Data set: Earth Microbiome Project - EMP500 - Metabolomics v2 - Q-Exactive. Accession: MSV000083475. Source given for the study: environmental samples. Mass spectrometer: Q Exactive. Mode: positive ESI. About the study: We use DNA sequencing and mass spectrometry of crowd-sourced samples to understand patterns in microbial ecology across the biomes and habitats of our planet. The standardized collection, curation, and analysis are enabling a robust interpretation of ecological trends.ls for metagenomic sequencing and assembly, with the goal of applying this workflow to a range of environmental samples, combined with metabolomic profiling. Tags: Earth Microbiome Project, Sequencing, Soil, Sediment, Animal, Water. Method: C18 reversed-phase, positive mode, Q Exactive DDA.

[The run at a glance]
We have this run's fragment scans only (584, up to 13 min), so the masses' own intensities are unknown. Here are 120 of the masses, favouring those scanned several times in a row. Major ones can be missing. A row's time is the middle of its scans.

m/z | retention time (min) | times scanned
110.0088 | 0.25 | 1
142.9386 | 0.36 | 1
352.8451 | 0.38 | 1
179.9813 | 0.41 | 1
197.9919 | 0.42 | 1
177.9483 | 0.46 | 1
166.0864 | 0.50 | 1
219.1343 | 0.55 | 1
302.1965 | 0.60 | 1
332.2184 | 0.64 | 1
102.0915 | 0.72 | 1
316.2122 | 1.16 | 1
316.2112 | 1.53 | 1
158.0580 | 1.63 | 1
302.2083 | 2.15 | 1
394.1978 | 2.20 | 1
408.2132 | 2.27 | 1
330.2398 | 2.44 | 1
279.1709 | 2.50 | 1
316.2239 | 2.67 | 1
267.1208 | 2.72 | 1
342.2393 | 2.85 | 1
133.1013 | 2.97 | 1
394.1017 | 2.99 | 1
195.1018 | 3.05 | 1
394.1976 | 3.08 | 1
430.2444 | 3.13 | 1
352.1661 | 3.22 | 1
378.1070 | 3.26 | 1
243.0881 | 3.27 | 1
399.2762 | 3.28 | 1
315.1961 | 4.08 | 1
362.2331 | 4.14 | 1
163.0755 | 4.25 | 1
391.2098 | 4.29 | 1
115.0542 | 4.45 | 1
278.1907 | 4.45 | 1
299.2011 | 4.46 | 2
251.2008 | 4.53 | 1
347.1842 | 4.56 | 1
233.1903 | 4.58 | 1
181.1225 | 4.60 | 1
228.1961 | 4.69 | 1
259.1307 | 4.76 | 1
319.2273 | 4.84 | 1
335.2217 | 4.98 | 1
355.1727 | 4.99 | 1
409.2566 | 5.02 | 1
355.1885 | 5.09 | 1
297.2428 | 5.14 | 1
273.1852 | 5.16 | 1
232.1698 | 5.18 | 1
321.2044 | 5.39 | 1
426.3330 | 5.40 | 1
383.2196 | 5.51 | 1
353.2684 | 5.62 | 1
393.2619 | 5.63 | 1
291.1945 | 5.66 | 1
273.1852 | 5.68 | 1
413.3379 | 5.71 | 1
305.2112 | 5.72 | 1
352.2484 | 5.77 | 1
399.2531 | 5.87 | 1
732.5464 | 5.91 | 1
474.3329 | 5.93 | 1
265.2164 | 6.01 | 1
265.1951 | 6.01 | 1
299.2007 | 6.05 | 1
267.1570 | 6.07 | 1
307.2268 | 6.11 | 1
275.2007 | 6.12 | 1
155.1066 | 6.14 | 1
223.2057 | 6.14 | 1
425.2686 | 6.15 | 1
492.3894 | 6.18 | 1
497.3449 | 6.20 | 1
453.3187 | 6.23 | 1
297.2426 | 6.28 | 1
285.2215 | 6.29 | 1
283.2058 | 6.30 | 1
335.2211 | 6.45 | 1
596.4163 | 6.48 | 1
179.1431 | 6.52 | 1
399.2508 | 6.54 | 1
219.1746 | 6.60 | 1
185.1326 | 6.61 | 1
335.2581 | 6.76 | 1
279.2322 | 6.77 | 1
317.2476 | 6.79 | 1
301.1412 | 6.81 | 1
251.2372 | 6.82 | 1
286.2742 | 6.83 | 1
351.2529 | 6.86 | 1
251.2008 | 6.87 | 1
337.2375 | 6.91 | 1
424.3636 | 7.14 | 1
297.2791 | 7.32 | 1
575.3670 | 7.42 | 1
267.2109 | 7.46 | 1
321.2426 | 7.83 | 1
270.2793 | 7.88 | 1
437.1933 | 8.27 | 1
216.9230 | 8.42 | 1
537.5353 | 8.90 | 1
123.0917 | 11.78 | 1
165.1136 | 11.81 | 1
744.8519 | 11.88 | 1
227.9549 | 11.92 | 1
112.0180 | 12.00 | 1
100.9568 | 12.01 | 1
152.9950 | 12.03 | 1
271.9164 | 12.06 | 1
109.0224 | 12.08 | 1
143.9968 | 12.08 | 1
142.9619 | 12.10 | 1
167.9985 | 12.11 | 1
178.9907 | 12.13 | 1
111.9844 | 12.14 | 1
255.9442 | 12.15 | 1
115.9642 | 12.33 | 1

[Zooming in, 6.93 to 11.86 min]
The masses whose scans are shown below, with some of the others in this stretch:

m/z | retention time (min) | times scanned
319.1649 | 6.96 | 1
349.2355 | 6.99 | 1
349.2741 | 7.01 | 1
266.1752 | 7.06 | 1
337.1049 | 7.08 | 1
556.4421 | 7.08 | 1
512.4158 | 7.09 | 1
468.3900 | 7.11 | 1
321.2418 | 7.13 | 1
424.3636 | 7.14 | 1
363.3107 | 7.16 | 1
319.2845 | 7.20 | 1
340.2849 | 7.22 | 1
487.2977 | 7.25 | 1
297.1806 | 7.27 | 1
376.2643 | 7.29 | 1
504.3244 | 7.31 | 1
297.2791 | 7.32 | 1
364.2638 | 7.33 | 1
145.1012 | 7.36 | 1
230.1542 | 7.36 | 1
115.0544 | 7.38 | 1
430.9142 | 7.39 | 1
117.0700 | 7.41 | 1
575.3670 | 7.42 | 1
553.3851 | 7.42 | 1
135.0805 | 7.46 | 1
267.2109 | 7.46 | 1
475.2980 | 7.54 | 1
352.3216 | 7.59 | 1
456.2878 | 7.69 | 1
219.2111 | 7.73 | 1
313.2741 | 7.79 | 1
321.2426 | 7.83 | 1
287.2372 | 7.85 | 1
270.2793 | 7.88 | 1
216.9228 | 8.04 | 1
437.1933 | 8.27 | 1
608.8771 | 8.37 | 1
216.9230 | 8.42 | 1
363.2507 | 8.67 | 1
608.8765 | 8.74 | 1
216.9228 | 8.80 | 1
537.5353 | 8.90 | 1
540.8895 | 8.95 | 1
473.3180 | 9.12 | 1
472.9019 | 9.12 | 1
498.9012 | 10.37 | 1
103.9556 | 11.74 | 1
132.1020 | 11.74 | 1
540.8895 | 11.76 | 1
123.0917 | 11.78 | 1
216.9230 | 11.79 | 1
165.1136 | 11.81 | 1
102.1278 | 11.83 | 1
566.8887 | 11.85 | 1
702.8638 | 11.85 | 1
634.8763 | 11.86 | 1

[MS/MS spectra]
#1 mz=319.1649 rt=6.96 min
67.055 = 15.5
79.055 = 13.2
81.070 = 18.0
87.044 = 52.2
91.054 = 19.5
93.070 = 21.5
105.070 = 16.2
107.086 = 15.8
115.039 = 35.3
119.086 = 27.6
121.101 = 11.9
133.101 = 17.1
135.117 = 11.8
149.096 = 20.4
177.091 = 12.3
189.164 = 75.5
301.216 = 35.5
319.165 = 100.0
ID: Small ions: 149.096 C10H13O+, 135.117 C10H15+, 133.101 C10H13+, 121.101 C9H13+, 119.086 C9H11+, 115.039 C5H7O3+, 107.086 C8H11+, 105.070 C8H9+, 93.070 C7H9+, 91.054 C7H7+, 87.044 C4H7O2+, 81.070 C6H9+, 79.055 C6H7+, 67.055 C5H7+. Possible markers: 91.054 (benzyl or tropylium).

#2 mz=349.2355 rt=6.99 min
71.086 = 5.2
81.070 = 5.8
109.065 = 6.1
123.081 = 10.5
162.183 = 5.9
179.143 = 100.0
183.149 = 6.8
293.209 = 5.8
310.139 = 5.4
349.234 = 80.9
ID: Ion formula probably C19H34NaO4+. Another ion of the same compound would help confirm this. Estimated probability 0.62.
Assigned peaks: 349.234 precursor | 293.209 C16H30NaO3+ loss of C3H4O | 179.143 C12H19O+ loss of C7H15NaO3 | 123.081 C8H11O+ | 109.065 C7H9O+ | 81.070 C6H9+ | 71.086 C5H11+

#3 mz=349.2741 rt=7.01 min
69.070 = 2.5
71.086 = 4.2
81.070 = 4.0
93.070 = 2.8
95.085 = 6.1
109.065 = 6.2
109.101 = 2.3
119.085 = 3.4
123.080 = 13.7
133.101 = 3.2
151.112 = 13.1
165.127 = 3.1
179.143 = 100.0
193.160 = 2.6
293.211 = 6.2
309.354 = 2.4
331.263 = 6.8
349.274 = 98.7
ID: Ion formula C22H37O3+; adduct and structure open. Estimated probability 1.00.
Assigned peaks: 349.274 precursor | 331.263 C22H35O2+ loss of H2O | 293.211 C18H29O3+ loss of C4H8 | 179.143 C12H19O+ loss of C10H18O2 | 151.112 C10H15O+ loss of C12H22O2 | 123.080 C8H11O+ | 109.065 C7H9O+ | 95.085 C7H11+ | 81.070 C6H9+ | 71.086 C5H11+

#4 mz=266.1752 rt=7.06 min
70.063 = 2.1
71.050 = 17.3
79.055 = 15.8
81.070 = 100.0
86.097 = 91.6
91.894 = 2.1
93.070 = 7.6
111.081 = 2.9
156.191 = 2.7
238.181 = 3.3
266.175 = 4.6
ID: Ion formula C15H24NO3+; adduct and structure open. Estimated probability 0.99.
Assigned peaks: 266.175 precursor | 93.070 C7H9+ loss of C8H15NO3 | 86.097 C5H12N+ loss of C10H12O3 | 81.070 C6H9+ loss of C9H15NO3 | 79.055 C6H7+ loss of C9H17NO3 | 71.050 C4H7O+ loss of C11H17NO2

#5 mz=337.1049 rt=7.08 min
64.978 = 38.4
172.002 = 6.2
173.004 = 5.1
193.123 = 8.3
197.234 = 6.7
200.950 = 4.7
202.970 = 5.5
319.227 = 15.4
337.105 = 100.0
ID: Ion formula probably C18H18NaO5+. A better scan would help confirm this.

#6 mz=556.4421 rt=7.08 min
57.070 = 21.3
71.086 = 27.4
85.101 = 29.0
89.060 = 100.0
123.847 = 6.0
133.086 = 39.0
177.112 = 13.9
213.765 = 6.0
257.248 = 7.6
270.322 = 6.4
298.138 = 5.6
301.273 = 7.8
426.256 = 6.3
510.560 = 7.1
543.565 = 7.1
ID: Likely Octaethylene glycol monododecyl ether, CCCCCCCCCCCCOCCOCCOCCOCCOCCOCCOCCOCCO or a close isomer (C28H58O9, [M+NH4]+). Estimated probability 0.72. Class: Organooxygen compounds.
Assigned peaks: 257.248 C16H33O2+ | 177.112 C8H17O4+ | 133.086 C6H13O3+ | 89.060 C4H9O2+ | 85.101 C6H13+ | 71.086 C5H11+ | 57.070 C4H9+

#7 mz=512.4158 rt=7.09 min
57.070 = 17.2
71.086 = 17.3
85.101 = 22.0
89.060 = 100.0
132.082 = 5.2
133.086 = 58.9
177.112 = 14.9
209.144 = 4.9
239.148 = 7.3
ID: [M+NH4]+ of C26H54O8; a weak lead is Dodecylheptaglycol, CCCCCCCCCCCCOCCOCCOCCOCCOCCOCCOCCO or something close to it. Estimated probability 0.52. Class: Organooxygen compounds.
Assigned peaks: 177.112 C8H17O4+ | 133.086 C6H13O3+ | 89.060 C4H9O2+ | 85.101 C6H13+ | 71.086 C5H11+ | 57.070 C4H9+

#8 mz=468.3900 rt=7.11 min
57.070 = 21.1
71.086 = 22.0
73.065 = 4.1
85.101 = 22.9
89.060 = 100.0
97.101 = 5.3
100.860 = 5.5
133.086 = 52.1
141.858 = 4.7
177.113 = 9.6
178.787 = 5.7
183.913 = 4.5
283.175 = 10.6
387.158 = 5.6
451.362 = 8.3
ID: [M+NH4]+ of C24H50O7; a weak lead is Hexaethylene glycol monododecyl ether, CCCCCCCCCCCCOCCOCCOCCOCCOCCOCCO or something close to it. Estimated probability 0.56. Class: Organooxygen compounds.
Assigned peaks: 283.175 C12H27O7+ loss of C12H27N | 97.101 C7H13+ | 85.101 C6H13+ | 73.065 C4H9O+ | 71.086 C5H11+ | 57.070 C4H9+

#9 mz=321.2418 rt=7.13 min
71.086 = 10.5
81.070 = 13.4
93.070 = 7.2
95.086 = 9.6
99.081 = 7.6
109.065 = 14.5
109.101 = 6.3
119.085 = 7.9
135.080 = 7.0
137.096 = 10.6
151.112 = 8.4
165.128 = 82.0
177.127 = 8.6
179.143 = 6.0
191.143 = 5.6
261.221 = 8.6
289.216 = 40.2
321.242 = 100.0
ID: Ion formula C20H33O3+; adduct and structure open. Estimated probability 0.92.
Chance of each structure: 0.27 methyl (E)-9-(3-methyl-5-pentylfuran-2-yl)non-8-enoate, CCCCCc1cc(C)c(C=CCCCCCCC(=O)OC)o1 as [M+H]+ | 0.06 methyl 9-hydroxy-9-(3-methyl-5-pentylfuran-2-yl)nonanoate, CCCCCc1cc(C)c(C(O)CCCCCCCC(=O)OC)o1 as [M+H-H2O]+ | 0.67 none of these
Assigned peaks: 321.242 precursor | 289.216 C19H29O2+ loss of CH4O | 261.221 C18H29O+ loss of C2H4O2 | 191.143 C13H19O+ loss of C7H14O2 | 179.143 C12H19O+ loss of C8H14O2 | 177.127 C12H17O+ loss of C8H16O2 | 165.128 C11H17O+ loss of C9H16O2 | 151.112 C10H15O+ loss of C10H18O2 | 137.096 C9H13O+ loss of C11H20O2 | 135.080 C9H11O+ loss of C11H22O2 | 119.085 C9H11+ | 109.101 C8H13+ | 109.065 C7H9O+ | 99.081 C6H11O+ | 95.086 C7H11+ | 93.070 C7H9+ | 81.070 C6H9+ | 71.086 C5H11+

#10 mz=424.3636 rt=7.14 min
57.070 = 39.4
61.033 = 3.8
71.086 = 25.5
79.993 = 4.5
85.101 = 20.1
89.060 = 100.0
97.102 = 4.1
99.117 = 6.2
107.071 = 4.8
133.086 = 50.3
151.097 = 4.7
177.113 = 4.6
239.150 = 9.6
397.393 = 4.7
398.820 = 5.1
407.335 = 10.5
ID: [M+NH4]+ of C22H46O6; a weak lead is Laureth-5, CCCCCCCCCCCCOCCOCCOCCOCCOCCO or something close to it. Estimated probability 0.69.
Assigned peaks: 239.150 C10H23O6+ loss of C12H27N | 151.097 C6H15O4+ | 107.071 C4H11O3+ | 99.117 C7H15+ | 97.102 C7H13+ | 85.101 C6H13+ | 71.086 C5H11+ | 57.070 C4H9+

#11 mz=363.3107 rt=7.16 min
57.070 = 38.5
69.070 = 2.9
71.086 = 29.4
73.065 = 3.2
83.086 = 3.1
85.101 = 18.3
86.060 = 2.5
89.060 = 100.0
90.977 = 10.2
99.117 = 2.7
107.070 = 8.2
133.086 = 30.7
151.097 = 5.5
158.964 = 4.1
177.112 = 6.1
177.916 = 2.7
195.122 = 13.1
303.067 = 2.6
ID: C20H42O5, [M+H]+: 3,6,9,12-Tetraoxatetracosan-1-ol or an isomer (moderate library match). O(CCCCCCCCCCCC)CCOCCOCCOCCO Chain, branch and double-bond positions are not determined.
Assigned peaks: 195.122 C8H19O5+ loss of C12H24 | 151.097 C6H15O4+ | 107.070 C4H11O3+ | 99.117 C7H15+ | 85.101 C6H13+ | 83.086 C6H11+ | 73.065 C4H9O+ | 71.086 C5H11+ | 69.070 C5H9+ | 57.070 C4H9+

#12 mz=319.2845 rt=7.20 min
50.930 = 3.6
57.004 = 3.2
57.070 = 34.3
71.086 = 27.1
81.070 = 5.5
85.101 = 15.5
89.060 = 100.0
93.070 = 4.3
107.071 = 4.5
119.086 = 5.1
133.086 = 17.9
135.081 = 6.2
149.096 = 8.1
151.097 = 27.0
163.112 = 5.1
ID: Putatively Triethylene Glycol Monododecyl Ether (C18H38O4, [M+H]+): CCCCCCCCCCCCOCCOCCOCCO The spectrum does not place double bonds or branches.
Assigned peaks: 151.097 C6H15O4+ loss of C12H24 | 107.071 C4H11O3+ | 85.101 C6H13+ | 71.086 C5H11+ | 57.070 C4H9+

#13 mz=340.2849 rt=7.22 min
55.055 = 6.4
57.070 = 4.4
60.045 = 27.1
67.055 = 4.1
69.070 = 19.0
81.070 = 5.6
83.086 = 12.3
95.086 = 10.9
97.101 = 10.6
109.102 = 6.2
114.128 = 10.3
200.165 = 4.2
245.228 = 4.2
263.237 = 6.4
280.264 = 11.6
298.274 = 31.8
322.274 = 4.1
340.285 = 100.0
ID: Ion C20H38NO3+, likely [M+H]+ of C20H37NO3; structure open. Estimated probability 0.76. Class: Fatty Acyls.
Assigned peaks: 340.285 precursor | 322.274 C20H36NO2+ loss of H2O | 298.274 C18H36NO2+ loss of C2H2O | 280.264 C18H34NO+ loss of C2H4O2 | 263.237 C18H31O+ loss of C2H7NO2 | 200.165 C11H22NO2+ loss of C9H16O | 114.128 C7H16N+ | 109.102 C8H13+ | 97.101 C7H13+ | 95.086 C7H11+ | 83.086 C6H11+ | 81.070 C6H9+ | 69.070 C5H9+ | 67.055 C5H7+ | 60.045 C2H6NO+ | 57.070 C4H9+ | 55.055 C4H7+

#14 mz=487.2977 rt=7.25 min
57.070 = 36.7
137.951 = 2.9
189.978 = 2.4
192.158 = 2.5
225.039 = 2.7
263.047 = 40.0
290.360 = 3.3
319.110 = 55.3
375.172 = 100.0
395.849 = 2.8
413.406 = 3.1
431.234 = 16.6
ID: Tentatively CC(C)(C)c1cc2c(c(C(C)(C)C)c1)OP(=O)(O)Oc1c(cc(C(C)(C)C)cc1C(C)(C)C)C2 (C29H43O4P, [M+H]+). Estimated probability 0.53. Class: Organic phosphoric acids and derivatives.
Chance of each structure for C29H43O4P [M+H]+: 0.53 CC(C)(C)c1cc2c(c(C(C)(C)C)c1)OP(=O)(O)Oc1c(cc(C(C)(C)C)cc1C(C)(C)C)C2 | 0.04 CC(C)(C)c1ccc2c(C(C)(C)C)c1Cc1c(C(C)(C)C)ccc(c1C(C)(C)C)OP(=O)(O)O2 | 0.04 COP1(=O)Oc2c(cc(C(C)(C)C)cc2C(C)(C)C)-c2cc(C(C)(C)C)cc(C(C)(C)C)c2O1 | 0.04 CC(C)(C)c1cc2c(c(C(C)(C)C)c1)Cc1c(cc(C(C)(C)C)cc1C(C)(C)C)OP(=O)(O)O2 | 0.35 none of these
Assigned peaks: 431.234 C25H36O4P+ loss of C4H8 | 375.172 C21H28O4P+ loss of C8H16 | 319.110 C17H20O4P+ loss of C12H24 | 263.047 C13H12O4P+ | 57.070 C4H9+

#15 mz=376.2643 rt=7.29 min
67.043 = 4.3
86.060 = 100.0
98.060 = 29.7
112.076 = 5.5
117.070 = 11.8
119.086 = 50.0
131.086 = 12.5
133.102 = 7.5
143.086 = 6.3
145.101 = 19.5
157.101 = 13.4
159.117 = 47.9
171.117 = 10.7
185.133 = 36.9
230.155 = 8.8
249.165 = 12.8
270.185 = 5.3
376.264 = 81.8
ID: Ion formula probably C26H34NO+. Estimated probability 0.58.
Assigned peaks: 376.264 precursor | 270.185 C18H24NO+ loss of C8H10 | 249.165 C19H21+ loss of C7H13NO | 230.155 C15H20NO+ loss of C11H14 | 185.133 C14H17+ loss of C12H17NO | 171.117 C13H15+ | 159.117 C12H15+ | 157.101 C12H13+ | 145.101 C11H13+ | 143.086 C11H11+ | 133.102 C10H13+ | 131.086 C10H11+ | 119.086 C9H11+ | 117.070 C9H9+ | 112.076 C6H10NO+ | 98.060 C5H8NO+ | 86.060 C4H8NO+

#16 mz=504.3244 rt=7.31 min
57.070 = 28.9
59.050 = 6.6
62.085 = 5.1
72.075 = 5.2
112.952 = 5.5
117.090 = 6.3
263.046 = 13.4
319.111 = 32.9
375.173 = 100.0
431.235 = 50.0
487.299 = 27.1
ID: Elutes with scan 14, and the two masses fit one molecule, C29H43O4P, as [M+H]+ there and [M+NH4]+ here. Tentatively CC(C)(C)c1cc2c(c(C(C)(C)C)c1)OP(=O)(O)Oc1c(cc(C(C)(C)C)cc1C(C)(C)C)C2 (C29H43O4P, [M+NH4]+). Estimated probability 0.61.
Chance of each structure for C29H43O4P [M+NH4]+: 0.61 CC(C)(C)c1cc2c(c(C(C)(C)C)c1)OP(=O)(O)Oc1c(cc(C(C)(C)C)cc1C(C)(C)C)C2 | 0.39 none of these
Assigned peaks: 487.299 C29H44O4P+ loss of NH3 | 431.235 C25H36O4P+ loss of C4H11N | 375.173 C21H28O4P+ loss of C8H19N | 319.111 C17H20O4P+ loss of C12H27N | 59.050 C3H7O+ | 57.070 C4H9+

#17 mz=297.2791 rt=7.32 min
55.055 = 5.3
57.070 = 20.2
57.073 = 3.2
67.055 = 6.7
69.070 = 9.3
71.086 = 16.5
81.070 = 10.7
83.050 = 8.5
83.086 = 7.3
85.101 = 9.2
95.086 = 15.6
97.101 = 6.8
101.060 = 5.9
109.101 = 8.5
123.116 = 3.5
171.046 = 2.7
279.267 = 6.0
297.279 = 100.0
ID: Ion formula C19H37O2+; adduct and structure open. Estimated probability 1.00.
Assigned peaks: 297.279 precursor | 123.116 C9H15+ loss of C10H22O2 | 109.101 C8H13+ loss of C11H24O2 | 101.060 C5H9O2+ loss of C14H28 | 97.101 C7H13+ | 95.086 C7H11+ | 85.101 C6H13+ | 83.086 C6H11+ | 83.050 C5H7O+ | 81.070 C6H9+ | 71.086 C5H11+ | 69.070 C5H9+ | 67.055 C5H7+ | 57.070 C4H9+ | 55.055 C4H7+

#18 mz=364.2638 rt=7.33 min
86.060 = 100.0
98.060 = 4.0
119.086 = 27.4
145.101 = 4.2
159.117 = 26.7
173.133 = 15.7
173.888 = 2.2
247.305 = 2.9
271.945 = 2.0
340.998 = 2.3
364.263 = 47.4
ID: Ion formula C25H34NO+; adduct and structure open. Estimated probability 0.96.
Assigned peaks: 364.263 precursor | 173.133 C13H17+ loss of C12H17NO | 159.117 C12H15+ | 145.101 C11H13+ | 119.086 C9H11+ | 86.060 C4H8NO+

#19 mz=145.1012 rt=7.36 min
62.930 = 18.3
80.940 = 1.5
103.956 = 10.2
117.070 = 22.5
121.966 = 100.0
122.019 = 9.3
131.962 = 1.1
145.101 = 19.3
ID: Ion formula C11H13+; adduct and structure open. A better scan would help confirm this. Much of the strong signal is not assigned to this ion.

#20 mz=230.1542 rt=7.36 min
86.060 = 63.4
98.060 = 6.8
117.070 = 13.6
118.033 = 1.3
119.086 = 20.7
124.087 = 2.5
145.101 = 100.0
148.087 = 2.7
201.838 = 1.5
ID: Ion formula C15H20NO+; adduct and structure open. Estimated probability 0.99.
Assigned peaks: 145.101 C11H13+ loss of C4H7NO | 119.086 C9H11+ loss of C6H9NO | 117.070 C9H9+ loss of C6H11NO | 98.060 C5H8NO+ loss of C10H12 | 86.060 C4H8NO+ loss of C11H12

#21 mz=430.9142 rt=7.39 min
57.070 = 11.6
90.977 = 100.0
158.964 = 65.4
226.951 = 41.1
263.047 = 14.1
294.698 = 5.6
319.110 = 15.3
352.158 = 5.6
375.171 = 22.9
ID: Reads as salt cluster ion. Estimated probability 0.84.

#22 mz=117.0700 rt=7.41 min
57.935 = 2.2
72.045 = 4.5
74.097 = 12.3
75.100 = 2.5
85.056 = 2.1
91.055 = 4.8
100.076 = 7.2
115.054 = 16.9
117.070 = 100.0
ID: Ion formula C9H9+; adduct and structure open.

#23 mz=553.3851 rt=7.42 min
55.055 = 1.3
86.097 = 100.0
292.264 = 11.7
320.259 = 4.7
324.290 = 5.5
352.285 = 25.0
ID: Ranked ion formulas (unconfirmed): C30H53N2O7+ 0.76. If C30H53N2O7+: peaks explained: 352.285 C21H38NO3+, 324.290 C20H38NO2+, 320.259 C20H34NO2+, 292.264 C19H34NO+, 86.097 C5H12N+.

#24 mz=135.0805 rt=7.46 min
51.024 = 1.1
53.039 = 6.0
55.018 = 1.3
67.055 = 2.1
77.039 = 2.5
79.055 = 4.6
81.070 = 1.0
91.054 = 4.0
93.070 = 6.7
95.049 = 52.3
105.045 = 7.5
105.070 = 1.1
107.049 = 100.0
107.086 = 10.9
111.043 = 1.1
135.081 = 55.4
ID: Ion formula C9H11O+; adduct and structure open. Estimated probability 1.00. Class: Phenol ethers.
Assigned peaks: 135.081 precursor | 107.086 C8H11+ loss of CO | 107.049 C7H7O+ loss of C2H4 | 95.049 C6H7O+ loss of C3H4 | 93.070 C7H9+ loss of C2H2O | 91.054 C7H7+ loss of C2H4O | 79.055 C6H7+ loss of C3H4O | 53.039 C4H5+ loss of C5H6O

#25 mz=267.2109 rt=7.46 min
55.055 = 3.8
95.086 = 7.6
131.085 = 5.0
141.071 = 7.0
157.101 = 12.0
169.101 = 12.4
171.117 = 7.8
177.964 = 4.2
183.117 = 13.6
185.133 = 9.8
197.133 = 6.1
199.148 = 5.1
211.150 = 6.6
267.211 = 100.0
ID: Ion formula C20H27+; adduct and structure open. Estimated probability 1.00.
Assigned peaks: 267.211 precursor | 199.148 C15H19+ loss of C5H8 | 197.133 C15H17+ loss of C5H10 | 185.133 C14H17+ loss of C6H10 | 183.117 C14H15+ loss of C6H12 | 171.117 C13H15+ loss of C7H12 | 169.101 C13H13+ loss of C7H14 | 157.101 C12H13+ loss of C8H14 | 141.071 C11H9+ loss of C9H18 | 131.085 C10H11+ loss of C10H16 | 95.086 C7H11+ loss of C13H16

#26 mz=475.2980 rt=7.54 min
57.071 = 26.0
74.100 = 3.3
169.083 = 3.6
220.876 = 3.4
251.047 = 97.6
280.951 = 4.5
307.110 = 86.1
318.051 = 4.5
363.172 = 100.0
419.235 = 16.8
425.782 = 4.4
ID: Tentatively bis(2,4-ditert-butylphenyl) hydrogen phosphate, CC(C)(C)c1ccc(OP(=O)(O)Oc2ccc(C(C)(C)C)cc2C(C)(C)C)c(C(C)(C)C)c1 (C28H43O4P, [M+H]+). Estimated probability 0.58. Class: Organic phosphoric acids and derivatives.
Chance of each structure for C28H43O4P [M+H]+: 0.58 bis(2,4-ditert-butylphenyl) hydrogen phosphate, CC(C)(C)c1ccc(OP(=O)(O)Oc2ccc(C(C)(C)C)cc2C(C)(C)C)c(C(C)(C)C)c1 | 0.42 none of these
Assigned peaks: 419.235 C24H36O4P+ loss of C4H8 | 363.172 C20H28O4P+ loss of C8H16 | 307.110 C16H20O4P+ loss of C12H24 | 251.047 C12H12O4P+ | 57.071 C4H9+

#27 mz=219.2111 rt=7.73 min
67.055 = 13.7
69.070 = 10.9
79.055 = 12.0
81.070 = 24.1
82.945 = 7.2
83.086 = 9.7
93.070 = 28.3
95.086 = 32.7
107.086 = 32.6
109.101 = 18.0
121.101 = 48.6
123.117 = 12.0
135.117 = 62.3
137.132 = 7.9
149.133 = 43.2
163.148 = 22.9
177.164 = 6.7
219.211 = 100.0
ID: Ion formula C16H27+; adduct and structure open. Estimated probability 1.00.
Assigned peaks: 219.211 precursor | 177.164 C13H21+ loss of C3H6 | 163.148 C12H19+ loss of C4H8 | 149.133 C11H17+ loss of C5H10 | 137.132 C10H17+ loss of C6H10 | 135.117 C10H15+ loss of C6H12 | 123.117 C9H15+ loss of C7H12 | 121.101 C9H13+ loss of C7H14 | 109.101 C8H13+ loss of C8H14 | 107.086 C8H11+ loss of C8H16 | 95.086 C7H11+ loss of C9H16 | 93.070 C7H9+ loss of C9H18 | 83.086 C6H11+ loss of C10H16 | 81.070 C6H9+ loss of C10H18 | 79.055 C6H7+ loss of C10H20 | 69.070 C5H9+ loss of C11H18 | 67.055 C5H7+ loss of C11H20

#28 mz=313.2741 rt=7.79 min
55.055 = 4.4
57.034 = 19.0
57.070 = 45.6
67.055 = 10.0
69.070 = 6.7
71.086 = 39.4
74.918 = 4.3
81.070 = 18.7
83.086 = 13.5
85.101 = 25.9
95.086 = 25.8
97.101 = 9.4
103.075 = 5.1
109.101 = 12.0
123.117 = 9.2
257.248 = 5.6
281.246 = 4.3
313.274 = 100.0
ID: Ion formula C19H37O3+; adduct and structure open. Estimated probability 1.00. Class: Glycerolipids.
Assigned peaks: 313.274 precursor | 257.248 C16H33O2+ loss of C3H4O | 123.117 C9H15+ loss of C10H22O3 | 109.101 C8H13+ | 103.075 C5H11O2+ | 97.101 C7H13+ | 95.086 C7H11+ | 85.101 C6H13+ | 83.086 C6H11+ | 81.070 C6H9+ | 71.086 C5H11+ | 69.070 C5H9+ | 67.055 C5H7+ | 57.070 C4H9+ | 57.034 C3H5O+ | 55.055 C4H7+

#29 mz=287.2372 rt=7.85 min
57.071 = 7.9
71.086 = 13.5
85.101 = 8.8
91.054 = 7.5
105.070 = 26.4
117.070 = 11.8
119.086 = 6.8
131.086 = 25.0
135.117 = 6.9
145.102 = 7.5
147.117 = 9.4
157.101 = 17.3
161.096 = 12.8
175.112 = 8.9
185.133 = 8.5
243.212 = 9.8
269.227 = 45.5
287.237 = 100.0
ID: Ion formula C20H31O+; adduct and structure open. Estimated probability 1.00.
Assigned peaks: 287.237 precursor | 269.227 C20H29+ loss of H2O | 243.212 C18H27+ loss of C2H4O | 185.133 C14H17+ loss of C6H14O | 175.112 C12H15O+ loss of C8H16 | 161.096 C11H13O+ loss of C9H18 | 157.101 C12H13+ loss of C8H18O | 147.117 C11H15+ loss of C9H16O | 145.102 C11H13+ loss of C9H18O | 135.117 C10H15+ loss of C10H16O | 131.086 C10H11+ loss of C10H20O | 119.086 C9H11+ loss of C11H20O | 117.070 C9H9+ loss of C11H22O | 105.070 C8H9+ loss of C12H22O | 91.054 C7H7+ loss of C13H24O | 85.101 C6H13+ | 71.086 C5H11+ | 57.071 C4H9+

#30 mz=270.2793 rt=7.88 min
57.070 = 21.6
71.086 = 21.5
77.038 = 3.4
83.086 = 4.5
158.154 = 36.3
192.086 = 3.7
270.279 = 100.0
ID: Ion C17H36NO+, likely [M+H]+ of C17H35NO; structure open. Estimated probability 0.97.
Chance of each structure for C17H35NO [M+H]+: 0.28 N,N-bis(2-ethylhexyl)formamide, CCCCC(CC)CN(C=O)CC(CC)CCCC | 0.06 N,N-dioctylformamide, CCCCCCCCN(C=O)CCCCCCCC | 0.04 N-octylnonanamide, CCCCCCCCNC(=O)CCCCCCCC | 0.62 none of these
Assigned peaks: 270.279 precursor | 158.154 C9H20NO+ loss of C8H16 | 83.086 C6H11+ loss of C11H25NO | 71.086 C5H11+ loss of C12H25NO | 57.070 C4H9+

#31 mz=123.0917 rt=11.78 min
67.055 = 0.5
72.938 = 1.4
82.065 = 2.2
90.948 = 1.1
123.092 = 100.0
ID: Ion formula C7H11N2+; adduct and structure open. Estimated probability 1.00.
Assigned peaks: 123.092 precursor | 82.065 C5H8N+ loss of C2H3N | 67.055 C5H7+ loss of C2H4N2

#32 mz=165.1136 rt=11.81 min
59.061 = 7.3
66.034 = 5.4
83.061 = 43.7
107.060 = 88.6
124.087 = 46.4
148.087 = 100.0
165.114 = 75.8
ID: Ion formula C8H13N4+; adduct and structure open. Estimated probability 1.00.
Assigned peaks: 165.114 precursor | 148.087 C8H10N3+ loss of NH3 | 124.087 C6H10N3+ loss of C2H3N | 107.060 C6H7N2+ loss of C2H6N2 | 83.061 C4H7N2+ loss of C4H6N2 | 66.034 C4H4N+ loss of C4H9N3 | 59.061 C2H7N2+ loss of C6H6N2

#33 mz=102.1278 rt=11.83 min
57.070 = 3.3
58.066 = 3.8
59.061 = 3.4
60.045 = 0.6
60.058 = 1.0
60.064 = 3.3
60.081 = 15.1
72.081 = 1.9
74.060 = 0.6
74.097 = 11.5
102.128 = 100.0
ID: Ion formula C6H16N+; adduct and structure open. Estimated probability 1.00. Class: Organonitrogen compounds.
Assigned peaks: 102.128 precursor | 74.097 C4H12N+ loss of C2H4 | 72.081 C4H10N+ loss of C2H6 | 60.081 C3H10N+ loss of C3H6 | 58.066 C3H8N+ loss of C3H8 | 57.070 C4H9+ loss of C2H7N

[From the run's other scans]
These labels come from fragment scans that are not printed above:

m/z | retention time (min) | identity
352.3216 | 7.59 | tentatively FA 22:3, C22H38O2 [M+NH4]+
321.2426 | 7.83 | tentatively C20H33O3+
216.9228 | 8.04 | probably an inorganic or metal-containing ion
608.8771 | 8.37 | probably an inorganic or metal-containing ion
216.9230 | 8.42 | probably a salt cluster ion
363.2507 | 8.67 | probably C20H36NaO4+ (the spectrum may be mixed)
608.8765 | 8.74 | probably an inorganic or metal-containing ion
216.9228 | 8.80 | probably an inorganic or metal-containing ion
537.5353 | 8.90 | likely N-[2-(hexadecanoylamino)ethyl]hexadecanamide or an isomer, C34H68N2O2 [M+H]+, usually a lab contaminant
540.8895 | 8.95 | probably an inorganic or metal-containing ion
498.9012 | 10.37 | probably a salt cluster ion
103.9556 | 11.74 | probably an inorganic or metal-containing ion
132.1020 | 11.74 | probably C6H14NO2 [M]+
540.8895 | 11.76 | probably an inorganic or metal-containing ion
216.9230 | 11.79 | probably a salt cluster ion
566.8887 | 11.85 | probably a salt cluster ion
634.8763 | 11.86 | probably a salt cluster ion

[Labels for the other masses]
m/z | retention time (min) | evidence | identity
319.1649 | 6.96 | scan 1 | not assigned
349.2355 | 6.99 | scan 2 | tentatively C19H34NaO4+
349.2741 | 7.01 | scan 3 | C22H37O3+
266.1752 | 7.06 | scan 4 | C15H24NO3+
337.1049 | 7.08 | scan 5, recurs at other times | tentatively C18H18NaO5+ (perhaps background, or a peak's tail)
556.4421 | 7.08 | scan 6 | likely Octaethylene glycol monododecyl ether or an isomer, C28H58O9 [M+NH4]+, usually a lab contaminant
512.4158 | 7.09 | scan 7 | tentatively Dodecylheptaglycol or an isomer, C26H54O8 [M+NH4]+, usually a lab contaminant
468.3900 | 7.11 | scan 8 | tentatively Hexaethylene glycol monododecyl ether or an isomer, C24H50O7 [M+NH4]+, usually a lab contaminant
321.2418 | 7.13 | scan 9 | C20H33O3+
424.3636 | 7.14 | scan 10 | tentatively Laureth-5 or an isomer, C22H46O6 [M+NH4]+, usually a lab contaminant
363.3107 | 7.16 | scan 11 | tentatively 3,6,9,12-Tetraoxatetracosan-1-ol or an isomer, C20H42O5 [M+H]+, usually a lab contaminant
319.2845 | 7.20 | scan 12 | putatively Triethylene Glycol Monododecyl Ether or an isomer, C18H38O4 [M+H]+, usually a lab contaminant
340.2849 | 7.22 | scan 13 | probably C20H37NO3 [M+H]+
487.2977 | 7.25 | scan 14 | tentatively CC(C)(C)c1cc2c(c(C(C)(C)C)c1)OP(=O)(O)Oc1c(cc(C(C)(C)C)cc1C(C)(C)C)C2, C29H43O4P [M+H]+, usually a lab contaminant
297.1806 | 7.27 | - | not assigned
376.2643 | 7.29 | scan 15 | tentatively C26H34NO+
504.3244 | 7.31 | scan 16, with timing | probably [M+NH4]+ of the molecule that gives 487.2977 (C29H43O4P), usually a lab contaminant
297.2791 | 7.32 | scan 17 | C19H37O2+
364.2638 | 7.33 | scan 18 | C25H34NO+
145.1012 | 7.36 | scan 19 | probably C11H13+ (the spectrum may be mixed)
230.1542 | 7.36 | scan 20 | C15H20NO+
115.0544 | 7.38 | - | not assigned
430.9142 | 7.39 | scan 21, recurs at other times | probably a salt cluster ion (perhaps background, or a peak's tail)
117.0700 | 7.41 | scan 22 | probably C9H9+
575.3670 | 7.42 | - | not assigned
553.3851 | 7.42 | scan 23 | not assigned
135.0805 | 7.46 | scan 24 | C9H11O+
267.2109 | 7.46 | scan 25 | C20H27+
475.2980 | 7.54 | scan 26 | tentatively bis(2,4-ditert-butylphenyl) hydrogen phosphate, C28H43O4P [M+H]+, usually a lab contaminant
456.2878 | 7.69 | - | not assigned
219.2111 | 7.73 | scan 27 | C16H27+
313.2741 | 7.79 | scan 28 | C19H37O3+
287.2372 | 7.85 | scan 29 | C20H31O+
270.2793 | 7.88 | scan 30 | probably C17H35NO [M+H]+
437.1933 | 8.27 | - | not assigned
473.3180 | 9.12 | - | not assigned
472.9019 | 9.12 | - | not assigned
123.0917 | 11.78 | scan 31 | C7H11N2+
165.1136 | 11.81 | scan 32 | C8H13N4+
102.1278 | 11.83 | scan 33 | C6H16N+
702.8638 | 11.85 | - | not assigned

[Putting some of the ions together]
- At 7.25 min, 2 masses probably come from one molecule, tentatively CC(C)(C)c1cc2c(c(C(C)(C)C)c1)OP(=O)(O)Oc1c(cc(C(C)(C)C)cc1C(C)(C)C)C2 (C29H43O4P), usually a lab contaminant: 487.2977 [M+H]+ and 504.3244 [M+NH4]+.